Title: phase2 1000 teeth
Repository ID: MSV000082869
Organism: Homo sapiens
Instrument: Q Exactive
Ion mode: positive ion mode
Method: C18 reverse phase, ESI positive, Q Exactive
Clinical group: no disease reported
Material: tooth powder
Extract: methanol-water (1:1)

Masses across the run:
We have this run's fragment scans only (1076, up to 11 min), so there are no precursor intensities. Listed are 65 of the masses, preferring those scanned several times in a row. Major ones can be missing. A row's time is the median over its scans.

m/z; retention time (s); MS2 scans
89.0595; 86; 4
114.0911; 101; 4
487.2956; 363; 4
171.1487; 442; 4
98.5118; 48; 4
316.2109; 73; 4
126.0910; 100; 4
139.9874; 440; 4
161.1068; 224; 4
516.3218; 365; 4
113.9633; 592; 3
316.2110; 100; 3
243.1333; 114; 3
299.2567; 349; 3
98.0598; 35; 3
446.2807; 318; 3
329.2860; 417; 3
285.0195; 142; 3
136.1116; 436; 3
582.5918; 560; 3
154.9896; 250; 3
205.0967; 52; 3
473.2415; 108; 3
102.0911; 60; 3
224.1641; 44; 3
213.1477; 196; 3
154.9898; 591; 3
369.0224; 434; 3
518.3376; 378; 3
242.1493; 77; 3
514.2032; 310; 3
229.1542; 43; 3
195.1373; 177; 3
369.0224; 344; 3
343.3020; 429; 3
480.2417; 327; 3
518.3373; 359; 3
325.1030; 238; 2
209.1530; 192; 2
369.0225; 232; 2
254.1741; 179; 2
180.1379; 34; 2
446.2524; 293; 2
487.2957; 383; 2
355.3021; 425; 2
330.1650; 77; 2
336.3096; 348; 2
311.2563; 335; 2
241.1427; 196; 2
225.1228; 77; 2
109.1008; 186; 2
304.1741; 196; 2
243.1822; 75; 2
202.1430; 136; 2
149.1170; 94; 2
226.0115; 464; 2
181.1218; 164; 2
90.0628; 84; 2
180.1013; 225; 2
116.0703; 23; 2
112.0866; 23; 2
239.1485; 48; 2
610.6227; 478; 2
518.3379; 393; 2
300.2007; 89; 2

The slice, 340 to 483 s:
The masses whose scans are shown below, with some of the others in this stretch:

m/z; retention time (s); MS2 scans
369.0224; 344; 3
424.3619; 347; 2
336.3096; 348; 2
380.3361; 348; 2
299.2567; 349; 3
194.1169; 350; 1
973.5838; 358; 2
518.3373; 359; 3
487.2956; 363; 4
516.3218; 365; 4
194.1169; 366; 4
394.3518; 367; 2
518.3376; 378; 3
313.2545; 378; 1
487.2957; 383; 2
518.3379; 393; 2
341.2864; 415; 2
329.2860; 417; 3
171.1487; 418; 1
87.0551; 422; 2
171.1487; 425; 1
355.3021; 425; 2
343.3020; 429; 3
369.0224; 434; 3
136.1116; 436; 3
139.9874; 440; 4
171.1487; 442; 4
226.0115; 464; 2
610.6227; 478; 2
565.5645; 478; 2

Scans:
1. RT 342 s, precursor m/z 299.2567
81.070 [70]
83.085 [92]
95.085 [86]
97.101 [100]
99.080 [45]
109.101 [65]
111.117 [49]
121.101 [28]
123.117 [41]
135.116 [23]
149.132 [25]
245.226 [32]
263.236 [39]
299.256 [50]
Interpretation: Ion formula C18H35O3+; adduct and structure open.
Annotated peaks: m/z 81.070 C6H9+; m/z 83.085 C6H11+; m/z 95.085 C7H11+; m/z 97.101 C7H13+; m/z 99.080 C6H11O+; m/z 109.101 C8H13+; m/z 111.117 C8H15+; m/z 121.101 C9H13+; m/z 123.117 C9H15+; m/z 135.116 C10H15+; m/z 149.132 C11H17+; m/z 245.226 C18H29+ (3 H2O lost); m/z 263.236 C18H31O+ (2 H2O lost); m/z 299.256 C18H35O3+ (precursor)

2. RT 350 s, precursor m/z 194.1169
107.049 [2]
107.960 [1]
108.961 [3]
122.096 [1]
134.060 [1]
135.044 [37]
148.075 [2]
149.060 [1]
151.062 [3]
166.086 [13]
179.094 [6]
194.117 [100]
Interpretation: Ion formula C11H16NO2+; adduct and structure open.
Annotated peaks: m/z 107.049 C7H7O+ (C4H9NO lost); m/z 135.044 C8H7O2+ (C3H9N lost); m/z 148.075 C9H10NO+ (C2H6O lost); m/z 166.086 C9H12NO2+ (C2H4 lost); m/z 179.094 C10H13NO2+•; m/z 194.117 C11H16NO2+ (precursor)
Chance of each structure: Ethyl 4-(dimethylamino)benzoate, CCOC(=O)c1ccc(N(C)C)cc1 as [M+H]+, p=0.24; 2-ethoxy-4-[1-hydroxy-2-(methylamino)ethyl]phenol, CCOc1cc(C(O)CNC)ccc1O as [M+H-H2O]+, p=0.07; other, p=0.69

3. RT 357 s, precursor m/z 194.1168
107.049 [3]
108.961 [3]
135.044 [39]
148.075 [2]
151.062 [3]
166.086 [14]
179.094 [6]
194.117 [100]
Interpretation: Ion formula C11H16NO2+; adduct and structure open.
Annotated peaks: m/z 107.049 C7H7O+ (C4H9NO lost); m/z 135.044 C8H7O2+ (C3H9N lost); m/z 148.075 C9H10NO+ (C2H6O lost); m/z 166.086 C9H12NO2+ (C2H4 lost); m/z 179.094 C10H13NO2+•; m/z 194.117 C11H16NO2+ (precursor)
Chance of each structure: Ethyl 4-(dimethylamino)benzoate, CCOC(=O)c1ccc(N(C)C)cc1 as [M+H]+, p=0.24; 2-ethoxy-4-[1-hydroxy-2-(methylamino)ethyl]phenol, CCOc1cc(C(O)CNC)ccc1O as [M+H-H2O]+, p=0.07; other, p=0.69

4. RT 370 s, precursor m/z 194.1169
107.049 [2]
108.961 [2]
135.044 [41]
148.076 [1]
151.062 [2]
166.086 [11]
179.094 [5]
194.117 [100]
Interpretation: Ion formula C11H16NO2+; adduct and structure open.
Annotated peaks: m/z 107.049 C7H7O+ (C4H9NO lost); m/z 135.044 C8H7O2+ (C3H9N lost); m/z 166.086 C9H12NO2+ (C2H4 lost); m/z 179.094 C10H13NO2+•; m/z 194.117 C11H16NO2+ (precursor)
Chance of each structure: Ethyl 4-(dimethylamino)benzoate, CCOC(=O)c1ccc(N(C)C)cc1 as [M+H]+, p=0.24; 2-ethoxy-4-[1-hydroxy-2-(methylamino)ethyl]phenol, CCOc1cc(C(O)CNC)ccc1O as [M+H-H2O]+, p=0.07; other, p=0.69

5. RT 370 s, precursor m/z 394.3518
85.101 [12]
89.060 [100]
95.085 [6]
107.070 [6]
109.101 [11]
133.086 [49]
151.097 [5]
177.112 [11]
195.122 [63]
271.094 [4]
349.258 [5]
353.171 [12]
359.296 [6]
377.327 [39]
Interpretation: Likely formula C21H44O5 ([M+NH4]+, ion C21H48NO5+). Likely class: Organooxygen compounds.
Annotated peaks: m/z 85.101 C6H13+; m/z 95.085 C7H11+; m/z 107.070 C4H11O3+; m/z 109.101 C8H13+; m/z 151.097 C6H15O4+; m/z 195.122 C8H19O5+; m/z 377.327 C21H45O5+ (NH3 lost)
Chance of each structure for C21H44O5 [M+NH4]+: 2-[2-[2-(2-tridecoxyethoxy)ethoxy]ethoxy]ethanol, CCCCCCCCCCCCCOCCOCCOCCOCCO, p=0.13; 2-[2-[2-(2-tridecan-7-yloxyethoxy)ethoxy]ethoxy]ethanol, CCCCCCC(CCCCCC)OCCOCCOCCOCCO, p=0.06; CCCCCCCCCCCC(C)OCCOCCOCCOCCO (in silico), p=0.04; other, p=0.77

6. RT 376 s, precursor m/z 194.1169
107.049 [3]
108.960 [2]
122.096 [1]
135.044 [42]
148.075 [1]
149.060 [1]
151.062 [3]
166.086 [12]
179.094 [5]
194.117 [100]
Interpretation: Ion formula C11H16NO2+; adduct and structure open.
Annotated peaks: m/z 107.049 C7H7O+ (C4H9NO lost); m/z 135.044 C8H7O2+ (C3H9N lost); m/z 166.086 C9H12NO2+ (C2H4 lost); m/z 179.094 C10H13NO2+•; m/z 194.117 C11H16NO2+ (precursor)
Chance of each structure: Ethyl 4-(dimethylamino)benzoate, CCOC(=O)c1ccc(N(C)C)cc1 as [M+H]+, p=0.24; 2-ethoxy-4-[1-hydroxy-2-(methylamino)ethyl]phenol, CCOc1cc(C(O)CNC)ccc1O as [M+H-H2O]+, p=0.07; other, p=0.69

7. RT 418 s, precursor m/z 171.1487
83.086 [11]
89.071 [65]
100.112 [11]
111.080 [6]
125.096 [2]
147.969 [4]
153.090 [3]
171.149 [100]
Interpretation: Likely formula C9H18N2O ([M+H]+, ion C9H19N2O+).
Annotated peaks: m/z 83.086 C6H11+ (C3H8N2O lost); m/z 89.071 C3H9N2O+ (C6H10 lost); m/z 100.112 C6H14N+ (C3H5NO lost); m/z 111.080 C7H11O+ (C2H8N2 lost); m/z 171.149 C9H19N2O+ (precursor)
Chance of each structure for C9H18N2O [M+H]+: 1-Cyclohexyl-3-ethylurea, CCNC(=O)NC1CCCCC1, p=0.23; 2-amino-N-cyclohexylpropanamide, CC(N)C(=O)NC1CCCCC1, p=0.07; other, p=0.70

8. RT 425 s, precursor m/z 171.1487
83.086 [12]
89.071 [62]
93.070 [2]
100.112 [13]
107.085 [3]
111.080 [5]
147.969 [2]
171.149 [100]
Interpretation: Likely formula C9H18N2O ([M+H]+, ion C9H19N2O+).
Annotated peaks: m/z 83.086 C6H11+ (C3H8N2O lost); m/z 89.071 C3H9N2O+ (C6H10 lost); m/z 100.112 C6H14N+ (C3H5NO lost); m/z 107.085 C8H11+; m/z 111.080 C7H11O+ (C2H8N2 lost); m/z 171.149 C9H19N2O+ (precursor)
Chance of each structure for C9H18N2O [M+H]+: 1-Cyclohexyl-3-ethylurea, CCNC(=O)NC1CCCCC1, p=0.23; 2-amino-N-cyclohexylpropanamide, CC(N)C(=O)NC1CCCCC1, p=0.07; other, p=0.70

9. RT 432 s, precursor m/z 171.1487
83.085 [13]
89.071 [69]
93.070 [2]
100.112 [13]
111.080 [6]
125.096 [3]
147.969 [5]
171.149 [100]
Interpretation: Likely formula C9H18N2O ([M+H]+, ion C9H19N2O+).
Annotated peaks: m/z 83.085 C6H11+ (C3H8N2O lost); m/z 89.071 C3H9N2O+ (C6H10 lost); m/z 100.112 C6H14N+ (C3H5NO lost); m/z 111.080 C7H11O+ (C2H8N2 lost); m/z 125.096 C8H13O+ (CH6N2 lost); m/z 171.149 C9H19N2O+ (precursor)
Chance of each structure for C9H18N2O [M+H]+: 1-Cyclohexyl-3-ethylurea, CCNC(=O)NC1CCCCC1, p=0.23; 2-amino-N-cyclohexylpropanamide, CC(N)C(=O)NC1CCCCC1, p=0.07; other, p=0.70

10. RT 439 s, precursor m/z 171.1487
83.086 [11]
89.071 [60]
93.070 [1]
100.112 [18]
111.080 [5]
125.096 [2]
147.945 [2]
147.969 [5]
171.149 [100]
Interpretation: Likely formula C9H18N2O ([M+H]+, ion C9H19N2O+).
Annotated peaks: m/z 83.086 C6H11+ (C3H8N2O lost); m/z 89.071 C3H9N2O+ (C6H10 lost); m/z 100.112 C6H14N+ (C3H5NO lost); m/z 111.080 C7H11O+ (C2H8N2 lost); m/z 171.149 C9H19N2O+ (precursor)
Chance of each structure for C9H18N2O [M+H]+: 1-Cyclohexyl-3-ethylurea, CCNC(=O)NC1CCCCC1, p=0.24; 2-amino-N-cyclohexylpropanamide, CC(N)C(=O)NC1CCCCC1, p=0.07; other, p=0.69

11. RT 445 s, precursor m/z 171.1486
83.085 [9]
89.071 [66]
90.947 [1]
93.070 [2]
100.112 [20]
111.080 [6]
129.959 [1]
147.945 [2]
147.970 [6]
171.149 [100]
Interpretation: Likely formula C9H18N2O ([M+H]+, ion C9H19N2O+).
Annotated peaks: m/z 83.085 C6H11+ (C3H8N2O lost); m/z 89.071 C3H9N2O+ (C6H10 lost); m/z 100.112 C6H14N+ (C3H5NO lost); m/z 111.080 C7H11O+ (C2H8N2 lost); m/z 171.149 C9H19N2O+ (precursor)
Chance of each structure for C9H18N2O [M+H]+: 1-Cyclohexyl-3-ethylurea, CCNC(=O)NC1CCCCC1, p=0.24; 2-amino-N-cyclohexylpropanamide, CC(N)C(=O)NC1CCCCC1, p=0.07; other, p=0.69

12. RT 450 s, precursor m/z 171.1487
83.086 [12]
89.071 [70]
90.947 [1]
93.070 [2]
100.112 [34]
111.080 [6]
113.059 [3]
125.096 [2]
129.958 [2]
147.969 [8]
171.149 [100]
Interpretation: Likely formula C9H18N2O ([M+H]+, ion C9H19N2O+).
Annotated peaks: m/z 83.086 C6H11+ (C3H8N2O lost); m/z 89.071 C3H9N2O+ (C6H10 lost); m/z 100.112 C6H14N+ (C3H5NO lost); m/z 111.080 C7H11O+ (C2H8N2 lost); m/z 171.149 C9H19N2O+ (precursor)
Chance of each structure for C9H18N2O [M+H]+: 1-Cyclohexyl-3-ethylurea, CCNC(=O)NC1CCCCC1, p=0.24; 2-amino-N-cyclohexylpropanamide, CC(N)C(=O)NC1CCCCC1, p=0.07; other, p=0.69

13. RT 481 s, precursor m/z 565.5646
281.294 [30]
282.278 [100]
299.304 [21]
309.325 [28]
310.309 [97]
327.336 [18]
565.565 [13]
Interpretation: Ion formula C36H73N2O2+; adduct and structure open. Likely class: Fatty Acyls.
Annotated peaks: m/z 281.294 C18H37N2+; m/z 282.278 C18H36NO+; m/z 299.304 C18H39N2O+; m/z 309.325 C20H41N2+; m/z 310.309 C20H40NO+; m/z 327.336 C20H43N2O+; m/z 565.565 C36H73N2O2+ (precursor)

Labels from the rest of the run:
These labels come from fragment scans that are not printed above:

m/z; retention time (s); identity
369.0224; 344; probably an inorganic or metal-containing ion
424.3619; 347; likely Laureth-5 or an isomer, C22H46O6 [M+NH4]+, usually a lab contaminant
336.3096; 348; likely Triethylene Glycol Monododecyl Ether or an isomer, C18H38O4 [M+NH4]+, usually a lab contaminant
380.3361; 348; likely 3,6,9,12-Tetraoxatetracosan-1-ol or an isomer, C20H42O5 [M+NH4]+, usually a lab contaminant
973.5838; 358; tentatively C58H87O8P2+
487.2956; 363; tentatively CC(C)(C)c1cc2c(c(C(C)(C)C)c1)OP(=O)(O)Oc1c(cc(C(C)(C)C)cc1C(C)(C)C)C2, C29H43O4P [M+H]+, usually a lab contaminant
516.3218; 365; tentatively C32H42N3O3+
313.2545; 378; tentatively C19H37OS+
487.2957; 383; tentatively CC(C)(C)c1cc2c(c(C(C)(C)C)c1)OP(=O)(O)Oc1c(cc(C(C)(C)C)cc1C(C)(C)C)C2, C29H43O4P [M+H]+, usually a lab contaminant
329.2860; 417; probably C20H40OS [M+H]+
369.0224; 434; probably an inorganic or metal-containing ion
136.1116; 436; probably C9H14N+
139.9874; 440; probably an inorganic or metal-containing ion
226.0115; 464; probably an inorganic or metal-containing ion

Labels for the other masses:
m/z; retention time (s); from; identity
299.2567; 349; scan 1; C18H35O3+
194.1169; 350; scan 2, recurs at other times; C11H16NO2+ (perhaps background, or a peak's tail)
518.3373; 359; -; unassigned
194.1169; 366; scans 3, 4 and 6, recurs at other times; C11H16NO2+ (perhaps background, or a peak's tail)
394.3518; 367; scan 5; probably C21H44O5 [M+NH4]+
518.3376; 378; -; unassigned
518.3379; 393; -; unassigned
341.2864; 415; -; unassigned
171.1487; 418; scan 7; probably C9H18N2O [M+H]+
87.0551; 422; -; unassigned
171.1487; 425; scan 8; probably C9H18N2O [M+H]+
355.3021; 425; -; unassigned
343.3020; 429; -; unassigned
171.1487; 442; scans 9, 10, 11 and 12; probably C9H18N2O [M+H]+
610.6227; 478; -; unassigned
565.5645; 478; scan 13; C36H73N2O2+